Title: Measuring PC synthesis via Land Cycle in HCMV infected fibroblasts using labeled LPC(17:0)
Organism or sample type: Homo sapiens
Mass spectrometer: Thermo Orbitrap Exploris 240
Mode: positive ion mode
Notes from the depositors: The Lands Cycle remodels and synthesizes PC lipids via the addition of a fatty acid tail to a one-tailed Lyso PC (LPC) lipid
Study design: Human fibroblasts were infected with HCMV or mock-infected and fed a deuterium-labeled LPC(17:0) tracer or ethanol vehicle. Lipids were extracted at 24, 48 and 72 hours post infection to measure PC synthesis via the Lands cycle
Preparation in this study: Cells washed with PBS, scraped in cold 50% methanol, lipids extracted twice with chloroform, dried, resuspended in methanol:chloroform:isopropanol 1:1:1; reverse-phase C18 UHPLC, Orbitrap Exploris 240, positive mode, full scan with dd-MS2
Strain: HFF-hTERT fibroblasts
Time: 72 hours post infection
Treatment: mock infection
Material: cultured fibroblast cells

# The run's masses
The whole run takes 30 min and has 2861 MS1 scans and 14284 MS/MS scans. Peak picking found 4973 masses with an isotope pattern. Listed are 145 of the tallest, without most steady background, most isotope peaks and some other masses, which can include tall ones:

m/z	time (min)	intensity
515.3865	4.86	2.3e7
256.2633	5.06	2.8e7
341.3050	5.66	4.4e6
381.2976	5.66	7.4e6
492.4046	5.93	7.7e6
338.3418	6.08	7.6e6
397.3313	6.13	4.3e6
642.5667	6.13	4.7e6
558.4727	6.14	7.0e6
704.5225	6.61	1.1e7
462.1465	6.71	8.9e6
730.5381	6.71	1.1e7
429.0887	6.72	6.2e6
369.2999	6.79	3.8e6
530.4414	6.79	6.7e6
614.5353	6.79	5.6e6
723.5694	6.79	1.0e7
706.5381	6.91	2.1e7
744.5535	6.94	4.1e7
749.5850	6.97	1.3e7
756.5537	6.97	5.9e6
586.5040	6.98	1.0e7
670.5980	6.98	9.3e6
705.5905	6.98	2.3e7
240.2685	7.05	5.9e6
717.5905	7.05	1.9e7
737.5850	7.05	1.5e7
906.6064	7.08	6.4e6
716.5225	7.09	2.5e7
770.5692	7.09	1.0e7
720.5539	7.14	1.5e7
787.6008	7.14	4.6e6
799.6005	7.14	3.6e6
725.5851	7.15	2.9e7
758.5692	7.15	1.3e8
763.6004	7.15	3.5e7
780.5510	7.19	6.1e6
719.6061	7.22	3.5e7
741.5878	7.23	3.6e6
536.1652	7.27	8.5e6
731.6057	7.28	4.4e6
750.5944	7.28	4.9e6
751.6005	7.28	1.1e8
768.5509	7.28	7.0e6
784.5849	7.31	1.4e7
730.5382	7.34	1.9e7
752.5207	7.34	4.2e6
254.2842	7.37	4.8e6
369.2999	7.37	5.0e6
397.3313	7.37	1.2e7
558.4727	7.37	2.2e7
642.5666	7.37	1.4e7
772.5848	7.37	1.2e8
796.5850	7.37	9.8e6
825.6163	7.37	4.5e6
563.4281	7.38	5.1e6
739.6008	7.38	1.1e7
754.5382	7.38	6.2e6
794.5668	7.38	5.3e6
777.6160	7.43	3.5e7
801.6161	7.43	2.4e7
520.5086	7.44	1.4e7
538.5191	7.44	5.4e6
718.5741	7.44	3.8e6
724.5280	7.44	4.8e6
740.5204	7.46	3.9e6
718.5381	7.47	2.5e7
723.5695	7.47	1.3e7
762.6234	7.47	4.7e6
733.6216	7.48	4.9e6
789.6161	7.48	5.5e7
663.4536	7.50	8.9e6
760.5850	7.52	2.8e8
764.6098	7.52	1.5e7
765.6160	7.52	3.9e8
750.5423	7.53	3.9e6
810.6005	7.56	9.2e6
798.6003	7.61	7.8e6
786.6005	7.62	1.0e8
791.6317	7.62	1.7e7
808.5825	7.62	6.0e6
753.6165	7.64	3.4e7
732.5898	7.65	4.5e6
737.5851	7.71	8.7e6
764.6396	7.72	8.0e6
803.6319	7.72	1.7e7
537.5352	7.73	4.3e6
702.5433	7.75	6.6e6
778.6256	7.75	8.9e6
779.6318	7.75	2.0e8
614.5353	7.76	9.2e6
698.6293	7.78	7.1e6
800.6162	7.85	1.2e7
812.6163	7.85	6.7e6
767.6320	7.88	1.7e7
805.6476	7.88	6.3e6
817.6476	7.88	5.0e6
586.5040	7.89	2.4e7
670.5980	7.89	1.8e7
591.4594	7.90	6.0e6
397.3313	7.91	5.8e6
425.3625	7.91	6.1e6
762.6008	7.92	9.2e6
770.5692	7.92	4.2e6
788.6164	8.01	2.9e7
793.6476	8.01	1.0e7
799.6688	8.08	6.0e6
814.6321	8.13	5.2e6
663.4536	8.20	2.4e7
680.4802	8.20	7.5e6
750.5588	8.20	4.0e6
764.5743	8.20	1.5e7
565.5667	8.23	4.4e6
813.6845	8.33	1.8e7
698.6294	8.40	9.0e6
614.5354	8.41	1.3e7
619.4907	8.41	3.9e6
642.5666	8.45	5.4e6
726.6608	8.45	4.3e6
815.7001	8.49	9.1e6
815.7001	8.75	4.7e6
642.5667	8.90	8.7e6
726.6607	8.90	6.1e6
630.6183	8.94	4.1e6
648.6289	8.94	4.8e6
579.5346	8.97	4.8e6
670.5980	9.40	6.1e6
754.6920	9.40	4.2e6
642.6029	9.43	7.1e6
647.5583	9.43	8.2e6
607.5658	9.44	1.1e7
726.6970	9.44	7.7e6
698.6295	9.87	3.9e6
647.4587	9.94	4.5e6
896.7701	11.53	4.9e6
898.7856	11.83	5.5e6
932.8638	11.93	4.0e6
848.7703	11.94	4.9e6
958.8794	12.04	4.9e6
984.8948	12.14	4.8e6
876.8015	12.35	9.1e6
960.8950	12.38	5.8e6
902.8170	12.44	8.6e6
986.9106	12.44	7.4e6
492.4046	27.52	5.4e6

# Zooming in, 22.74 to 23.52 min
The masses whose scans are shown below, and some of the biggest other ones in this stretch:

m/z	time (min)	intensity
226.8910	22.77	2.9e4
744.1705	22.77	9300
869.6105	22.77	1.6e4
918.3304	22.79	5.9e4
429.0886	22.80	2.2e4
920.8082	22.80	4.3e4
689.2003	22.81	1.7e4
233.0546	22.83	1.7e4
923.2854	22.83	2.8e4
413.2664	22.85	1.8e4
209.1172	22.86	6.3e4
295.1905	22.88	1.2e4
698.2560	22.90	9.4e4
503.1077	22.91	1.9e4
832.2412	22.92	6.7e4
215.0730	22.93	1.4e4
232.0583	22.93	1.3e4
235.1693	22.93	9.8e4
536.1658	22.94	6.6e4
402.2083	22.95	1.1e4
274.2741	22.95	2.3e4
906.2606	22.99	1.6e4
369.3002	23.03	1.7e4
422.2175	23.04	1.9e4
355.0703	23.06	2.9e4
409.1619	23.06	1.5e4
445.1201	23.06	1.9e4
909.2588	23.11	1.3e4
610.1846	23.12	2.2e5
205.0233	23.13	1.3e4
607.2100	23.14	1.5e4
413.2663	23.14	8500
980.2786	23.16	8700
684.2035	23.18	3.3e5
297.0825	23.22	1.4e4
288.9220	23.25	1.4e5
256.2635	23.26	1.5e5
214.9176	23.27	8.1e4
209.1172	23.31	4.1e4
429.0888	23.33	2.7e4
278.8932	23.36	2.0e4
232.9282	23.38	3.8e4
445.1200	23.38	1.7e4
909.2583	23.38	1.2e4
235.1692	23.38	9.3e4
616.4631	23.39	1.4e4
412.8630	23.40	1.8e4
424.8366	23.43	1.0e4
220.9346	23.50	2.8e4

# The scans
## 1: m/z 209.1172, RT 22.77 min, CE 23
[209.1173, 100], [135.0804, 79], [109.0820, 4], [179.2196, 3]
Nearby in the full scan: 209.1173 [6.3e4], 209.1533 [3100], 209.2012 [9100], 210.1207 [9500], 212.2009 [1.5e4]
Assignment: Ion formula C12H17O3+; adduct and structure open.
Annotated peaks: m/z 135.0804 C9H11O+ (loss of C3H6O2); m/z 209.1173 precursor

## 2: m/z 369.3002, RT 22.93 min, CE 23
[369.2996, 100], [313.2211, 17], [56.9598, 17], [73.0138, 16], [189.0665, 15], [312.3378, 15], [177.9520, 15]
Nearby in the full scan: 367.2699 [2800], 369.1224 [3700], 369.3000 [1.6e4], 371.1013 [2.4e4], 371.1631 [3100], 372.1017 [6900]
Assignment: Ion formula probably C22H41O4+. A better scan would help confirm this.

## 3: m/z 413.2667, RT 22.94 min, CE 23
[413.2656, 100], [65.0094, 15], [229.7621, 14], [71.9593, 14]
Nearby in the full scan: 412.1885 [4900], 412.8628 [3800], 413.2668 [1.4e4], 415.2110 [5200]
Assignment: Ion formula probably C24H38NaO4+. A better scan would help confirm this.

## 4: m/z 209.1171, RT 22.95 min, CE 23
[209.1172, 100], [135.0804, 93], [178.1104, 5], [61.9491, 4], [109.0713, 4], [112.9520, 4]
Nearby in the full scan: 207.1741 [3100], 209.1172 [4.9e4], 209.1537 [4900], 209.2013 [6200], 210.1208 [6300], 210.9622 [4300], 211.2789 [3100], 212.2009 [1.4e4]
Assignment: Ion formula C12H17O3+; adduct and structure open.
Annotated peaks: m/z 135.0804 C9H11O+ (loss of C3H6O2); m/z 209.1172 precursor

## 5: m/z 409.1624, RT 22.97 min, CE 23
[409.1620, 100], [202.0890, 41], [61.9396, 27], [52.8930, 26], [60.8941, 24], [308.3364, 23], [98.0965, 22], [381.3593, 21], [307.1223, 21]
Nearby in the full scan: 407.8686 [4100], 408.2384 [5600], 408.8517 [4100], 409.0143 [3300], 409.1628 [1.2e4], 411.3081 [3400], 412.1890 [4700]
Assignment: Ion formula probably C22H26NaO6+. Another ion of the same compound would help confirm this. Some main peaks are unassigned, so the spectrum may be mixed.

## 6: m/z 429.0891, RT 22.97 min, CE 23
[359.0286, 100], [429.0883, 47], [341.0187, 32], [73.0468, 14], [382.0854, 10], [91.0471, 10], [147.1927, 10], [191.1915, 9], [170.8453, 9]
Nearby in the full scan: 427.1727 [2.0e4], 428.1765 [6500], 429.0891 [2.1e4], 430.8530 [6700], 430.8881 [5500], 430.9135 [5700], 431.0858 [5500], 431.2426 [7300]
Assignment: Reads as siloxane background ion.

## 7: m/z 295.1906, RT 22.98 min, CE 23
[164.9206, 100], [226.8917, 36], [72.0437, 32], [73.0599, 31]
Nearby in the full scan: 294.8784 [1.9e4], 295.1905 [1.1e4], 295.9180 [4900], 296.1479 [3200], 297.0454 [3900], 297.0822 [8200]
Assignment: Ion formula probably C17H27O4+. Another ion of the same compound would help confirm this. Some main peaks are unassigned, so the spectrum may be mixed. The spectrum may be mixed.

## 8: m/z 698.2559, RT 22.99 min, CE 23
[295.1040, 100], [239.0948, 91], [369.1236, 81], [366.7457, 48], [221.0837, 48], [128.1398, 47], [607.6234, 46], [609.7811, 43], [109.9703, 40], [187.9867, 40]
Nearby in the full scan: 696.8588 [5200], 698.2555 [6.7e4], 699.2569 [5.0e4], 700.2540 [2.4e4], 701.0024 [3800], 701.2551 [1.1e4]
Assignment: Reads as siloxane background ion. A better scan would help confirm this.

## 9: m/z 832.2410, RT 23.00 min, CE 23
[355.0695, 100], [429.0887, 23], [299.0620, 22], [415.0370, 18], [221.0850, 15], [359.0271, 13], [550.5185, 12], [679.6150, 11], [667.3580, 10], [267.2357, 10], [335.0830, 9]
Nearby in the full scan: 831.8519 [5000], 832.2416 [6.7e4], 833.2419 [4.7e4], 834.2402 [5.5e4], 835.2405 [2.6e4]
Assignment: Reads as siloxane background ion.

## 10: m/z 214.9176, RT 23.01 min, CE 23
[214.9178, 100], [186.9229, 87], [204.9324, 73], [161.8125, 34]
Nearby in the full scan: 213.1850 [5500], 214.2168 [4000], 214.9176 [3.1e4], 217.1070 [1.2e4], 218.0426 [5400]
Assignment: Ion formula probably C5HClNaO4S+. A better scan would help confirm this.

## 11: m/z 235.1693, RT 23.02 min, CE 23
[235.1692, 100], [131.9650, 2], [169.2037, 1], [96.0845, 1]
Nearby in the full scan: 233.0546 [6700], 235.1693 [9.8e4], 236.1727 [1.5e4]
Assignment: Ion formula C15H23O2+; adduct and structure open. A better scan would help confirm this.

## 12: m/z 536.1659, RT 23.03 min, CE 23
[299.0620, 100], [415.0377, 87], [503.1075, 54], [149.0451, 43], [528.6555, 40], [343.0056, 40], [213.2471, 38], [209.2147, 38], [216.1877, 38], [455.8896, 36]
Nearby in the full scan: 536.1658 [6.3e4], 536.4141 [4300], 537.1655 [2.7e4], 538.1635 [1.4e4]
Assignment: Reads as siloxane background ion. A better scan would help confirm this.

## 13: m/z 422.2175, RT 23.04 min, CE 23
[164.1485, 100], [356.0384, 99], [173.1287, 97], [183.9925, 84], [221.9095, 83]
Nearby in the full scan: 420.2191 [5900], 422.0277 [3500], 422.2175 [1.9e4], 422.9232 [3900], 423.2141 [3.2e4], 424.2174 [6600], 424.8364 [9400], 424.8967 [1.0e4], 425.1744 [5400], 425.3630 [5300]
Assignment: Ion formula probably C22H32NO7+. Another ion of the same compound would help confirm this. Some main peaks are unassigned, so the spectrum may be mixed.

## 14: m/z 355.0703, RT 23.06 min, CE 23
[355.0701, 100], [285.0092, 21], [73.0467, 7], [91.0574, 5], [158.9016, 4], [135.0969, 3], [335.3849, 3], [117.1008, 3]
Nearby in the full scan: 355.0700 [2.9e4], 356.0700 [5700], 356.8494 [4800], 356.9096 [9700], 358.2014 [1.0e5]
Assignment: Reads as siloxane background ion.

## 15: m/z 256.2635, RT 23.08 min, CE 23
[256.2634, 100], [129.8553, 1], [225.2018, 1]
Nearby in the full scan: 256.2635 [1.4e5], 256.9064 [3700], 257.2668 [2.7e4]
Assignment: Ion formula C16H34NO+; adduct and structure open. A better scan would help confirm this.

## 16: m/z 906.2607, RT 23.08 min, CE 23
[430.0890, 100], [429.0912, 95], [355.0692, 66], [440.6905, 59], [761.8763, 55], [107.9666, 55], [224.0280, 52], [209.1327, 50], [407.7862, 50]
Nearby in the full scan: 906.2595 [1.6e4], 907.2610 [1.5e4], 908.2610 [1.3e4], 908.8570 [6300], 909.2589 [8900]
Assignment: Reads as siloxane background ion. A better scan would help confirm this.

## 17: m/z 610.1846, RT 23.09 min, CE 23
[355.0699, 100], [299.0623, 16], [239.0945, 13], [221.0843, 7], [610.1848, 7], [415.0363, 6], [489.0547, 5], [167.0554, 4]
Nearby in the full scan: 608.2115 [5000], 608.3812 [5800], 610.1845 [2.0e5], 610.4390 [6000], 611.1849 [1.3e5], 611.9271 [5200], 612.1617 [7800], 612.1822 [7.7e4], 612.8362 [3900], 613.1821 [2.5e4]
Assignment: Reads as siloxane background ion.

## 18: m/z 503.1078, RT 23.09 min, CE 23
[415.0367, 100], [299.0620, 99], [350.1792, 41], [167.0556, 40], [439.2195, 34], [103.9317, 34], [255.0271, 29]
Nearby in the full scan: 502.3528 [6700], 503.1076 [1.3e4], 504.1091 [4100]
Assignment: Reads as siloxane background ion. A better scan would help confirm this.

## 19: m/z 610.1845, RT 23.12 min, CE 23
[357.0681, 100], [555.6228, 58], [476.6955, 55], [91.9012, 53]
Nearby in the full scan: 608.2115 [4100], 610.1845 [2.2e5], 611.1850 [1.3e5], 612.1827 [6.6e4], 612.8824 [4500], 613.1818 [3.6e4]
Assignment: Reads as siloxane background ion. A better scan would help confirm this.

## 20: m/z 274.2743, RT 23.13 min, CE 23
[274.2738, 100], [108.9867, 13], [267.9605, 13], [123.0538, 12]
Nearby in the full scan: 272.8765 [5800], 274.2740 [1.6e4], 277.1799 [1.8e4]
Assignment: Ion formula probably C16H36NO2+.

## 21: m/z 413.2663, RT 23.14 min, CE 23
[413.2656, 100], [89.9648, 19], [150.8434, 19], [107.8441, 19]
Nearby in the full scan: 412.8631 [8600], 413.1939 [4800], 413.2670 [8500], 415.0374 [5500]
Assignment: Ion formula probably C24H38NaO4+. A better scan would help confirm this. The spectrum may be mixed.

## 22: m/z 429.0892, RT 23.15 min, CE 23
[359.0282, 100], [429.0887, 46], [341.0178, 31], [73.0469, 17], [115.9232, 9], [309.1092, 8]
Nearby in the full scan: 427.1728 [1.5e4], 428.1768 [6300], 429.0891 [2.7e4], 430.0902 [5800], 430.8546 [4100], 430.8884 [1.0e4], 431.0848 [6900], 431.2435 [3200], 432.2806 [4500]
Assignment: Reads as siloxane background ion. A better scan would help confirm this.

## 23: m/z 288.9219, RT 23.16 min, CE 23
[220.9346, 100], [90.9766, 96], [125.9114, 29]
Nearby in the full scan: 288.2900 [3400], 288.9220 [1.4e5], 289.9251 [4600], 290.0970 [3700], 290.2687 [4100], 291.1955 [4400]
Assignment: Reads as inorganic or metal-containing ion. A better scan would help confirm this.

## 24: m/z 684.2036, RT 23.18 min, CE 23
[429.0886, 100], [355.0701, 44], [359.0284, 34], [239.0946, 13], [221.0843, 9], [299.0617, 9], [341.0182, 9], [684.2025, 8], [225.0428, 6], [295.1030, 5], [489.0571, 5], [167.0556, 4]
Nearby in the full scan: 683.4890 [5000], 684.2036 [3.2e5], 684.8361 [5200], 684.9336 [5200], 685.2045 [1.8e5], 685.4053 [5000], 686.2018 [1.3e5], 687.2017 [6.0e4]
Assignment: Reads as siloxane background ion.

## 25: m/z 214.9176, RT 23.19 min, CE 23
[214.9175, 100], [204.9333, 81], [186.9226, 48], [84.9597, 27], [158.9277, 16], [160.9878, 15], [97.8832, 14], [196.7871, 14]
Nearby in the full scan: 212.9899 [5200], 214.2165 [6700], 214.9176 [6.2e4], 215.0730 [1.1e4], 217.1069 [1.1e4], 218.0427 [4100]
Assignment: Reads as inorganic or metal-containing ion.

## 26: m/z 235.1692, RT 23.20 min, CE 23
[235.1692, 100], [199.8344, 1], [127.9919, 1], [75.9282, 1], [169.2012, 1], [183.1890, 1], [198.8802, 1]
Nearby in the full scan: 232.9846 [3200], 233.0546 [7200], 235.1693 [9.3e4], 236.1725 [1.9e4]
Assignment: Ion formula probably C15H23O2+. A better scan would help confirm this.

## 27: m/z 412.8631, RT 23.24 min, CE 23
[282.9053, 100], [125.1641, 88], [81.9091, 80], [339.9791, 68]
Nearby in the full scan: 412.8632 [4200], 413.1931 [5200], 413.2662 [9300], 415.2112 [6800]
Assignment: Reads as inorganic or metal-containing ion. The spectrum may be mixed.

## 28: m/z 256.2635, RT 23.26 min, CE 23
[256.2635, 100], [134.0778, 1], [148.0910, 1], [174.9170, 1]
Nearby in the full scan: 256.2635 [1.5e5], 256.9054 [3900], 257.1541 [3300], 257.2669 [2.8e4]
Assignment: Ion formula probably C16H34NO+.

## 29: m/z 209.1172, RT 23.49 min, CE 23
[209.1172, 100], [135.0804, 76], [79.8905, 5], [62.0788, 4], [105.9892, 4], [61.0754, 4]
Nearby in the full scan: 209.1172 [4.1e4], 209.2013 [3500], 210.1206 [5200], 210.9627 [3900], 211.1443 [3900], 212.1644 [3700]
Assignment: Ion formula C12H17O3+; adduct and structure open.
Annotated peaks: m/z 135.0804 C9H11O+ (loss of C3H6O2); m/z 209.1172 precursor

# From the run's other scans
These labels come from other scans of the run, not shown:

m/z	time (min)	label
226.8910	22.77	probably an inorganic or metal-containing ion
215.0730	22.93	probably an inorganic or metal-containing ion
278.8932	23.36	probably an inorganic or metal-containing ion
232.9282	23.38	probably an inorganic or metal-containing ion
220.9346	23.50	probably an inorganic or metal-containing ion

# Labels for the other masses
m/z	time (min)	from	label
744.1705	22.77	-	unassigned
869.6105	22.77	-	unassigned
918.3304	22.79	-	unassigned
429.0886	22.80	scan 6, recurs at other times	probably a siloxane background ion (perhaps background, or a peak's tail)
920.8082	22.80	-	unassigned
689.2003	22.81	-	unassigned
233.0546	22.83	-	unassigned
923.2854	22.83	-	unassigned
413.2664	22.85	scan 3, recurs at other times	tentatively C24H38NaO4+ (perhaps background, or a peak's tail)
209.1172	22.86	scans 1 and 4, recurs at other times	C12H17O3+ (perhaps background, or a peak's tail)
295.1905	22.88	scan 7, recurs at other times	tentatively C17H27O4+ (the spectrum may be mixed) (perhaps background, or a peak's tail)
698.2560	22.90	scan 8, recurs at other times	probably a siloxane background ion (perhaps background, or a peak's tail)
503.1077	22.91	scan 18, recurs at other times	probably a siloxane background ion (perhaps background, or a peak's tail)
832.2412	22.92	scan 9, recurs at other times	probably a siloxane background ion (perhaps background, or a peak's tail)
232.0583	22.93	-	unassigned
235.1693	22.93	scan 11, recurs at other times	probably C15H23O2+ (perhaps background, or a peak's tail)
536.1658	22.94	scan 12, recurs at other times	probably a siloxane background ion (perhaps background, or a peak's tail)
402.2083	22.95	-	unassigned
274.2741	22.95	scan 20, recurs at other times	tentatively C16H36NO2+ (perhaps background, or a peak's tail)
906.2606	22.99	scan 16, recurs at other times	probably a siloxane background ion (perhaps background, or a peak's tail)
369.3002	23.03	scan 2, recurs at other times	tentatively C22H41O4+ (perhaps background, or a peak's tail)
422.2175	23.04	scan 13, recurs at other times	tentatively C22H32NO7+ (the spectrum may be mixed) (perhaps background, or a peak's tail)
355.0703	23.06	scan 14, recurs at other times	probably a siloxane background ion (perhaps background, or a peak's tail)
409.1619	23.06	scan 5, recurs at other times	tentatively C22H26NaO6+ (the spectrum may be mixed) (perhaps background, or a peak's tail)
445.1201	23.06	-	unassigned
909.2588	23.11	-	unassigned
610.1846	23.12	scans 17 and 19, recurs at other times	probably a siloxane background ion (perhaps background, or a peak's tail)
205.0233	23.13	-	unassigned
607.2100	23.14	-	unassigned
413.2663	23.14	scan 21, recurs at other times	tentatively C24H38NaO4+ (the spectrum may be mixed) (perhaps background, or a peak's tail)
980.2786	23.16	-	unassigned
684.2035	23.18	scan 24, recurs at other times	probably a siloxane background ion (perhaps background, or a peak's tail)
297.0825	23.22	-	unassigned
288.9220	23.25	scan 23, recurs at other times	probably an inorganic or metal-containing ion (perhaps background, or a peak's tail)
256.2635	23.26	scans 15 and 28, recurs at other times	probably C16H34NO+ (perhaps background, or a peak's tail)
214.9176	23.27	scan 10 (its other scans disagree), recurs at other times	tentatively C5HClNaO4S+ (perhaps background, or a peak's tail)
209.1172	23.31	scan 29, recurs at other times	C12H17O3+ (perhaps background, or a peak's tail)
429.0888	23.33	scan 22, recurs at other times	probably a siloxane background ion (perhaps background, or a peak's tail)
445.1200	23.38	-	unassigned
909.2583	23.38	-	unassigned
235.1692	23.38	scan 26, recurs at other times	tentatively C15H23O2+ (perhaps background, or a peak's tail)
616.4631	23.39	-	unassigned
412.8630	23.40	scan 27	probably an inorganic or metal-containing ion
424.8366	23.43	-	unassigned